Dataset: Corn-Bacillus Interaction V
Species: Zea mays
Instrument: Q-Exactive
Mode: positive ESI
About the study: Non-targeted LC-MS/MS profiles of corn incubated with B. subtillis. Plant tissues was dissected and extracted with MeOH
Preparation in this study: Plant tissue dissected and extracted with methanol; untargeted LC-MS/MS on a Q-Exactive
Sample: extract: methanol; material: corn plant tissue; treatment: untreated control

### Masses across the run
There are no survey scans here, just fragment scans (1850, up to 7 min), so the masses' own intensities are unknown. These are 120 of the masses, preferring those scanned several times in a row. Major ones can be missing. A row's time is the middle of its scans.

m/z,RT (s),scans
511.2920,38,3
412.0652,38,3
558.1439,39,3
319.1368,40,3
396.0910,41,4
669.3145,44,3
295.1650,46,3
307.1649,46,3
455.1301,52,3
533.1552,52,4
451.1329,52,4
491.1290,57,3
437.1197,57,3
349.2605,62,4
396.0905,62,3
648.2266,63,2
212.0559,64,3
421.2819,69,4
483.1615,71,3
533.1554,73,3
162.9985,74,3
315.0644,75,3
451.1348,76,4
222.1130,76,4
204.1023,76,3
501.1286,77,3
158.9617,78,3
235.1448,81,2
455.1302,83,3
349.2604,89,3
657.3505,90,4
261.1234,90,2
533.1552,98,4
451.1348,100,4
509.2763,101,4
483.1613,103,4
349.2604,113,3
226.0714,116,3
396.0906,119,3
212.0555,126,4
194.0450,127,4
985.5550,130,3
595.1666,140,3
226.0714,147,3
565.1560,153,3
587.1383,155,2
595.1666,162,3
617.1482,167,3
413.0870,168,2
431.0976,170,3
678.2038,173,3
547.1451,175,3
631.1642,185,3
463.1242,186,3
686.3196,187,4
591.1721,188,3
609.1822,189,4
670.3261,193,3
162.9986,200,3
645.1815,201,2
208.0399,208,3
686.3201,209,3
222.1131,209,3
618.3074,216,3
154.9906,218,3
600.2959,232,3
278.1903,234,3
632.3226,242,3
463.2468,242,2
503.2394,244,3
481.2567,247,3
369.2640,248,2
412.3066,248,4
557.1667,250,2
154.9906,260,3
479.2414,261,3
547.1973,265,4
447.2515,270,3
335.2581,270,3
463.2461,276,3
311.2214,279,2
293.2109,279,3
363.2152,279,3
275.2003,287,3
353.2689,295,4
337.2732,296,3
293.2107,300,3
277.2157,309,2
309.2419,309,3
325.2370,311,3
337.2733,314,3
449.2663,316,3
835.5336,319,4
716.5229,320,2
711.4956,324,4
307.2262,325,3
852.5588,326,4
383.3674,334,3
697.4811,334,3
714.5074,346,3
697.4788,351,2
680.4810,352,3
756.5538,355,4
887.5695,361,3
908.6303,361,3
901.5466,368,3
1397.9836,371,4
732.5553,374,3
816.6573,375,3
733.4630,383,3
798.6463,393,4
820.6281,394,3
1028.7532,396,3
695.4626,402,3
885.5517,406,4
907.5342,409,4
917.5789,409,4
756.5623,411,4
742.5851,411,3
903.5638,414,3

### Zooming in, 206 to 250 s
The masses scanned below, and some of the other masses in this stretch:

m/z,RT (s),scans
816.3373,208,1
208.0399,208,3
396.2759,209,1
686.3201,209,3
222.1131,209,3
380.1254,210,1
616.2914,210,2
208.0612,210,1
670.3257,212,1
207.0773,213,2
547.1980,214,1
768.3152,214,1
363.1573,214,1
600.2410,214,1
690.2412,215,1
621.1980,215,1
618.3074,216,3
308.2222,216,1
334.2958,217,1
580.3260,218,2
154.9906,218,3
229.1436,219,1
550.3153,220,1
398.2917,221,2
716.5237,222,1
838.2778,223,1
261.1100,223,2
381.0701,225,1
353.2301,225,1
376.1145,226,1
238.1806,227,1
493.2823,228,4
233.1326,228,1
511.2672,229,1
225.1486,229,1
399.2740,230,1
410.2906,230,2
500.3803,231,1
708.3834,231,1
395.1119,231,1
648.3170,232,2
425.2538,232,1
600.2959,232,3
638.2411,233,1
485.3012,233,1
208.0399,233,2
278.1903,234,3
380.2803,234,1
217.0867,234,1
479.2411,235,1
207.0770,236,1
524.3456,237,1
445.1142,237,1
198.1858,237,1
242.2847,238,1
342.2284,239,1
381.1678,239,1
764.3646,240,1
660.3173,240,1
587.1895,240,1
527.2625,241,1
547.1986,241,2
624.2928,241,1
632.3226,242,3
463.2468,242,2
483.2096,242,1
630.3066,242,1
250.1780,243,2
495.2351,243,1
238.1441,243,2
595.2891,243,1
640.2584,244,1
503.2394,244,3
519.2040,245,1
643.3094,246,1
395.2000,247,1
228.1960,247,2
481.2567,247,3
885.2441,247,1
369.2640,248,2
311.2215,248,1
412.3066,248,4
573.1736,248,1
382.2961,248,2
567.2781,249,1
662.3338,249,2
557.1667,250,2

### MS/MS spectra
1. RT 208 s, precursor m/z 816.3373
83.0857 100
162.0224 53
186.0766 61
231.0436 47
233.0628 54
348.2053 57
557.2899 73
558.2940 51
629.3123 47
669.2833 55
Small ions: 83.0857 C6H11+.

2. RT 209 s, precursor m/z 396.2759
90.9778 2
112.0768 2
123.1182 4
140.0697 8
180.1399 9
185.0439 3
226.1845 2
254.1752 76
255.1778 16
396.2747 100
Tentative composition C22H38NO5+.
Chance of each structure for C22H34O5 [M+NH4]+: Pleuromutilin, C=CC1(C)CC(OC(=O)CO)C2(C)C(C)CCC3(CCC(=O)C32)C(C)C1O, p=0.10; none of these, p=0.90
Assigned peaks: 140.0697: C7H10NO2+; 254.1752: C14H24NO3+ loss of C8H14O2; 396.2747: C22H38NO5+ (precursor)

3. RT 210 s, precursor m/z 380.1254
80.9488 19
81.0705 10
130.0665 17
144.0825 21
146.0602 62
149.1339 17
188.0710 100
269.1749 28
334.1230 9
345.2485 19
Small ions: 81.0705 C6H9+.

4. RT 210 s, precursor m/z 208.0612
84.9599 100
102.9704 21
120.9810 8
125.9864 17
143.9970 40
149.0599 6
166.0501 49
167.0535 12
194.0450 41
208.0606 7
Probably not a sample metabolite as such: calcium adduct ion, CaC4H14N3O4+.

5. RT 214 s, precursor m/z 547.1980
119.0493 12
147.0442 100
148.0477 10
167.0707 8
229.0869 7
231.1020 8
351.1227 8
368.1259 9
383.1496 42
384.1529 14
Likely formula C31H30O9 ([M+H]+, ion C31H31O9+).
Assigned peaks: 119.0493: C8H7O+; 147.0442: C9H7O2+; 167.0707: C9H11O3+; 229.0869: C14H13O3+; 231.1020: C14H15O3+; 351.1227: C21H19O5+ loss of C10H12O4; 383.1496: C22H23O6+ loss of C9H8O3

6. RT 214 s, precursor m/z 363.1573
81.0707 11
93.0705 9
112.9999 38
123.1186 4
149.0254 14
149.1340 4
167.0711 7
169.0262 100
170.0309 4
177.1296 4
Small ions: 93.0705 C7H9+, 81.0707 C6H9+.

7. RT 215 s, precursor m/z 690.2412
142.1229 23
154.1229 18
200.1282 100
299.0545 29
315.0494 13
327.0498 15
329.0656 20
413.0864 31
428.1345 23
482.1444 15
Tentative formulas, best first: C33H40NO15+ 0.25.

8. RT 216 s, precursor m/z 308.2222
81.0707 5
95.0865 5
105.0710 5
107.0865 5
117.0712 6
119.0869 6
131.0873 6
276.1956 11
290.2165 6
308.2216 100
Tentative composition C18H30NO3+. This scan alone may not settle the call.

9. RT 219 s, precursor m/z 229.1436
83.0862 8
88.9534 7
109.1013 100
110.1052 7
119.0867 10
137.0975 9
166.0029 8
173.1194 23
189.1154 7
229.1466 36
Tentative composition C12H21O4+. This ion alone may not settle the call.
Assigned peaks: 83.0862: C6H11+ loss of C6H10O4; 109.1013: C8H13+ loss of C4H8O4

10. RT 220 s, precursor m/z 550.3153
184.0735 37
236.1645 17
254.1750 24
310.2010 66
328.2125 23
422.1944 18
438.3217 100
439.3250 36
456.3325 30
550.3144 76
Tentative composition C26H49NO9P+.
Assigned peaks: 184.0735: C5H15NO4P+; 236.1645: C14H22NO2+; 254.1750: C14H24NO3+; 310.2010: C17H28NO4+; 328.2125: C17H30NO5+; 422.1944: C18H33NO8P+ loss of C8H16O; 438.3217: C25H44NO5+ loss of CH5O4P; 456.3325: C25H46NO6+ loss of CH3O3P; 550.3144: C26H49NO9P+ (precursor)

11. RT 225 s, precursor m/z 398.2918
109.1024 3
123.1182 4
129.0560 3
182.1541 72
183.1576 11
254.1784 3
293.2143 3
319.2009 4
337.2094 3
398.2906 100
Tentative formulas, best first: C22H40NO5+ 0.20.

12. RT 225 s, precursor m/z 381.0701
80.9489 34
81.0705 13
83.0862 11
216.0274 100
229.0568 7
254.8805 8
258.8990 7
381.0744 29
Small ions: 83.0862 C6H11+, 81.0705 C6H9+.

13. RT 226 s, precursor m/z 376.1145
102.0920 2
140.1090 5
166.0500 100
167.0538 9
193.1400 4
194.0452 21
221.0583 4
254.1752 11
Tentative formulas, best first: C15H20F2N3O4S+ 0.46.

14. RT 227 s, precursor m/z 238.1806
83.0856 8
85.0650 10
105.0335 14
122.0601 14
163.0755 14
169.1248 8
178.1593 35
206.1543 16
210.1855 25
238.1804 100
Likely formula C14H23NO2 ([M+H]+, ion C14H24NO2+).
Assigned peaks: 83.0856: C6H11+ loss of C8H13NO2; 85.0650: C5H9O+ loss of C9H15NO; 105.0335: C7H5O+; 122.0601: C7H8NO+ loss of C7H16O; 178.1593: C12H20N+ loss of C2H4O2; 206.1543: C13H20NO+ loss of CH4O; 210.1855: C13H24NO+ loss of CO; 238.1804: C14H24NO2+ (precursor)

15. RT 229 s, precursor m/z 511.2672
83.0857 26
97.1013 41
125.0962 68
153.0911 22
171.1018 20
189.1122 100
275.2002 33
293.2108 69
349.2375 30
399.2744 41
Small ions: 97.1013 C7H13+, 83.0857 C6H11+.

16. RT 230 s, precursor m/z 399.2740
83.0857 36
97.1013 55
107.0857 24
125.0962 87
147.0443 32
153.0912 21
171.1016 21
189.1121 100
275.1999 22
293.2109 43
Small ions: 107.0857 C8H11+, 97.1013 C7H13+, 83.0857 C6H11+. Tentative formulas, best first: C22H39O6+ 0.45.

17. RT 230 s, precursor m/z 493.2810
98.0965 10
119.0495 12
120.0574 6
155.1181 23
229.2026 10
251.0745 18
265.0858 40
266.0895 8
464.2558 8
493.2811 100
Likely formula C28H36N4O4 ([M+H]+, ion C28H37N4O4+).
Chance of each structure for C28H36N4O4 [M+H]+: O=C1C2c3cc(ccc3OC2c2ccc(O)cc2)C2CC(O)=NCCCN1CCCCNCCCN2, p=0.27; O=C1CC2NCCCNCCCCN(CCCN1)C(=O)C=Cc1ccc(O)c(c1)Oc1ccc2cc1, p=0.15; O=C1CC2NCCCNCCCCN(CCCN1)C(=O)C1c3c(cccc32)OC1c1ccc(O)cc1, p=0.14; none of these, p=0.44
Assigned peaks: 98.0965: C6H12N+; 119.0495: C8H7O+; 120.0574: C8H8O+•; 155.1181: C8H15N2O+; 229.2026: C11H25N4O+; 265.0858: C17H13O3+; 464.2558: C27H34N3O4+ loss of CH3N; 493.2811: C28H37N4O4+ (precursor)

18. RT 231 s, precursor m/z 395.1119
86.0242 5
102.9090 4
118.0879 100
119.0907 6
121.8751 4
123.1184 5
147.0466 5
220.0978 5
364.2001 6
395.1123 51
Tentative composition C20H20NaO7+. This ion alone may not settle the call.

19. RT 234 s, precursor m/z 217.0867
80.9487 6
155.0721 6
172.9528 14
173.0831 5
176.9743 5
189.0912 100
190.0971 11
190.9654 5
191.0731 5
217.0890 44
Ion formula C13H13O3+; adduct and structure open. This scan alone may not settle the call.
Assigned peaks: 189.0912: C12H13O2+ loss of CO

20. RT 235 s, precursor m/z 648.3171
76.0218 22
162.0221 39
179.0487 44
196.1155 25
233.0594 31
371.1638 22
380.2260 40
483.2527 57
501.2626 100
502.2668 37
Not annotated.

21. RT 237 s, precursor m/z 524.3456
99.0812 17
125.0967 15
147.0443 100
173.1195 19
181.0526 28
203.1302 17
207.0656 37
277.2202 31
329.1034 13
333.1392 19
Small ions: 125.0967 C8H13O+, 99.0812 C6H11O+.

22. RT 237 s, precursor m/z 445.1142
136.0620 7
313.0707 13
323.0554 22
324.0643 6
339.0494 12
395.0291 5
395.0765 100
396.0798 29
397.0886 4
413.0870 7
Tentative composition C22H21O10+.
Assigned peaks: 313.0707: C17H13O6+ loss of C5H8O4; 323.0554: C18H11O6+ loss of C4H10O4; 339.0494: C18H11O7+ loss of C4H10O3; 395.0765: C21H15O8+; 413.0870: C21H17O9+ loss of CH4O

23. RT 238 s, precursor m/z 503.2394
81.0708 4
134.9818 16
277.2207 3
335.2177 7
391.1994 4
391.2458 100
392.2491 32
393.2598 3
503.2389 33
Tentative composition C22H41NaO9P+.
Assigned peaks: 134.9818: CH5NaO4P+; 335.2177: C18H32NaO4+ loss of C4H9O5P; 391.2458: C21H36NaO5+ loss of CH5O4P; 503.2389: C22H41NaO9P+ (precursor)

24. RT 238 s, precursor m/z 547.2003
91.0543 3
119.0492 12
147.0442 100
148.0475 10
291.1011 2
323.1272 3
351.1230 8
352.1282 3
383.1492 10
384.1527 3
Tentative composition C31H31O9+. This scan alone may not settle the call.
Assigned peaks: 119.0492: C8H7O+; 147.0442: C9H7O2+; 351.1230: C21H19O5+ loss of C10H12O4; 383.1492: C22H23O6+ loss of C9H8O3

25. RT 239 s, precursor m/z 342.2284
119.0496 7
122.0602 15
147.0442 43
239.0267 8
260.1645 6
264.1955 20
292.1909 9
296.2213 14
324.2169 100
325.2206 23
Losses from the precursor: H2O to 324.2169, CH2O2 to 296.2213.

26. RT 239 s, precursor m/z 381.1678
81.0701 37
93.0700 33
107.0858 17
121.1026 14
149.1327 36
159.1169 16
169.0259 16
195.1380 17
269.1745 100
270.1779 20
Tentative composition C21H26NaO5+. The call may need more than this one scan.
Assigned peaks: 81.0701: C6H9+; 93.0700: C7H9+; 107.0858: C8H11+; 149.1327: C11H17+; 159.1169: C12H15+; 169.0259: C9H6NaO2+; 195.1380: C12H19O2+ loss of C9H7NaO3

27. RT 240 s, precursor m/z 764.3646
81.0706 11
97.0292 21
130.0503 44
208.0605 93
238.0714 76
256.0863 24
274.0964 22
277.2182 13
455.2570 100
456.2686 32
Small ions: 130.0503 C5H8NO3+, 97.0292 C5H5O2+, 81.0706 C6H9+.

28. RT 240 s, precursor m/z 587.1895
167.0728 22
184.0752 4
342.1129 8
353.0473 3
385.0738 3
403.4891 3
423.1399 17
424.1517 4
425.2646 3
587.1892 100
Tentative composition C31H32NaO10+. This ion alone may not settle the call.

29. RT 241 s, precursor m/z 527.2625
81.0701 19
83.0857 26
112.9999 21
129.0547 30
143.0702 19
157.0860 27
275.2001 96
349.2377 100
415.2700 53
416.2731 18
Small ions: 83.0857 C6H11+, 81.0701 C6H9+.

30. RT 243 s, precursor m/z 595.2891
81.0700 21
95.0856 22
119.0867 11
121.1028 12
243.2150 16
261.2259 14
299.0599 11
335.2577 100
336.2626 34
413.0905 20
Small ions: 95.0856 C7H11+, 81.0700 C6H9+.

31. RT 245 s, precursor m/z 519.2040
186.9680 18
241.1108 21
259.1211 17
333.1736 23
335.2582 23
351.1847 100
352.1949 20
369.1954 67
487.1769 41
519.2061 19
Losses from the precursor: CH4O to 487.1769.

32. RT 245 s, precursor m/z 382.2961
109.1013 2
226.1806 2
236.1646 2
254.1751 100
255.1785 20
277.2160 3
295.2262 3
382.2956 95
Tentative composition C22H40NO4+. This scan alone may not settle the call.
Assigned peaks: 254.1751: C14H24NO3+ loss of C8H16O; 382.2956: C22H40NO4+ (precursor)

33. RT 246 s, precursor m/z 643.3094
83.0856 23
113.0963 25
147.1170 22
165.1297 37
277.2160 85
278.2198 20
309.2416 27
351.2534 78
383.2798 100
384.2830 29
Small ions: 147.1170 C11H15+, 83.0856 C6H11+.

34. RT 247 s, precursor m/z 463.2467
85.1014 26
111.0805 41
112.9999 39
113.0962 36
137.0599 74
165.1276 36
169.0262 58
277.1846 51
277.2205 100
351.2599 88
Small ions: 85.1014 C6H13+.

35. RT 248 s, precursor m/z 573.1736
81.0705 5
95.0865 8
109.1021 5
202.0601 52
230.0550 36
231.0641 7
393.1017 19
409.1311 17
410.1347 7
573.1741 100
Tentative composition C30H30NaO10+.
Assigned peaks: 81.0705: C6H9+; 95.0865: C7H11+; 109.1021: C8H13+; 202.0601: C10H11NaO3+•; 230.0550: C11H11NaO4+•; 409.1311: C23H21O7+ loss of C7H9NaO3; 573.1741: C30H30NaO10+ (precursor)

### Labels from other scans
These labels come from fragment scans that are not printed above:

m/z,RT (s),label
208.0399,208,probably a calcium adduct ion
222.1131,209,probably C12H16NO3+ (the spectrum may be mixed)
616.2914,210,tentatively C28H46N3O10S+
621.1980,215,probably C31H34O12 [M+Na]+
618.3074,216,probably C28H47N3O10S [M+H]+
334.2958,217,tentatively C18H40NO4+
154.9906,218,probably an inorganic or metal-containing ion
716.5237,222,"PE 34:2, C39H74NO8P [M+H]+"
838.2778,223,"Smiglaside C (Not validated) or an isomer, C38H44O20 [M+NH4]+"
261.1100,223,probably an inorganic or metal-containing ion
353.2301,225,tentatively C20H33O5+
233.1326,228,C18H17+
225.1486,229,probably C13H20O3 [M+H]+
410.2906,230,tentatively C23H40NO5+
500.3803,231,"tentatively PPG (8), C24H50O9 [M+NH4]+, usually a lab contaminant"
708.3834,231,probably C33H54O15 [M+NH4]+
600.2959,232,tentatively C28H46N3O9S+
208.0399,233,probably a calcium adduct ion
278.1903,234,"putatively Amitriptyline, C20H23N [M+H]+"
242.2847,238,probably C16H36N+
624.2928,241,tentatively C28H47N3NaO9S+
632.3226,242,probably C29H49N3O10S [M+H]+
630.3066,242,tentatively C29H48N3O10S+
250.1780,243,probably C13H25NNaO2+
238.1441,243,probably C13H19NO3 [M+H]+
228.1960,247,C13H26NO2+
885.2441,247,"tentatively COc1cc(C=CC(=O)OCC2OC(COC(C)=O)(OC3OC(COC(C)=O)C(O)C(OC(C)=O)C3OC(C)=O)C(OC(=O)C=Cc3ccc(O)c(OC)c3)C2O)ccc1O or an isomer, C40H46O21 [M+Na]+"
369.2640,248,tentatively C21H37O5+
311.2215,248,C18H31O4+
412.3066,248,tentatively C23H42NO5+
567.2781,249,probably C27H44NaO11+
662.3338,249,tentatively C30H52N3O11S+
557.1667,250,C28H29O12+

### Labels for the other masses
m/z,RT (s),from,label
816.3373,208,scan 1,unassigned
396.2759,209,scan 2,tentatively C22H38NO5+
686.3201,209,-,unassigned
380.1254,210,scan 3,unassigned
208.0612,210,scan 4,probably a calcium adduct ion
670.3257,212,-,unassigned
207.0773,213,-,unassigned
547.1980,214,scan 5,probably C31H30O9 [M+H]+
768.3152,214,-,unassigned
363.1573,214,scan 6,unassigned
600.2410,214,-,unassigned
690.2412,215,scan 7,unassigned
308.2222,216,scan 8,tentatively C18H30NO3+
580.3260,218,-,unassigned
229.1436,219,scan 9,tentatively C12H21O4+
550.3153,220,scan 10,tentatively C26H49NO9P+
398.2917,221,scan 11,unassigned
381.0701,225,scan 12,unassigned
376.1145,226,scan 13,unassigned
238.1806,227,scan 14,probably C14H23NO2 [M+H]+
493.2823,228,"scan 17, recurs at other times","probably C28H36N4O4 [M+H]+ (perhaps background, or a peak's tail)"
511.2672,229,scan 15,unassigned
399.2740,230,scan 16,unassigned
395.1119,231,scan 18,tentatively C20H20NaO7+
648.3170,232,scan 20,unassigned
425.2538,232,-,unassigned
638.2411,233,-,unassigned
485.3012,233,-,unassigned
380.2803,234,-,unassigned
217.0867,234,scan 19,probably C13H13O3+
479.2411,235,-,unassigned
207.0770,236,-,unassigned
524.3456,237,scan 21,unassigned
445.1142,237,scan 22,tentatively C22H21O10+
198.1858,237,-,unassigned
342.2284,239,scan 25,unassigned
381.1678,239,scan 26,tentatively C21H26NaO5+
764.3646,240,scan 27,unassigned
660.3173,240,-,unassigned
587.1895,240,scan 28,tentatively C31H32NaO10+
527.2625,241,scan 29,unassigned
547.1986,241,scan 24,tentatively C31H31O9+
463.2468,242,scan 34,unassigned
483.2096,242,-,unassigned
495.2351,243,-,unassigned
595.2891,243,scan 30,unassigned
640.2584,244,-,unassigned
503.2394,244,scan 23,tentatively C22H41NaO9P+
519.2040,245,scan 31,unassigned
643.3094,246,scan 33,unassigned
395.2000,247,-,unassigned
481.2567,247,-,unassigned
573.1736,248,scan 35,tentatively C30H30NaO10+
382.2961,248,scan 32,tentatively C22H40NO4+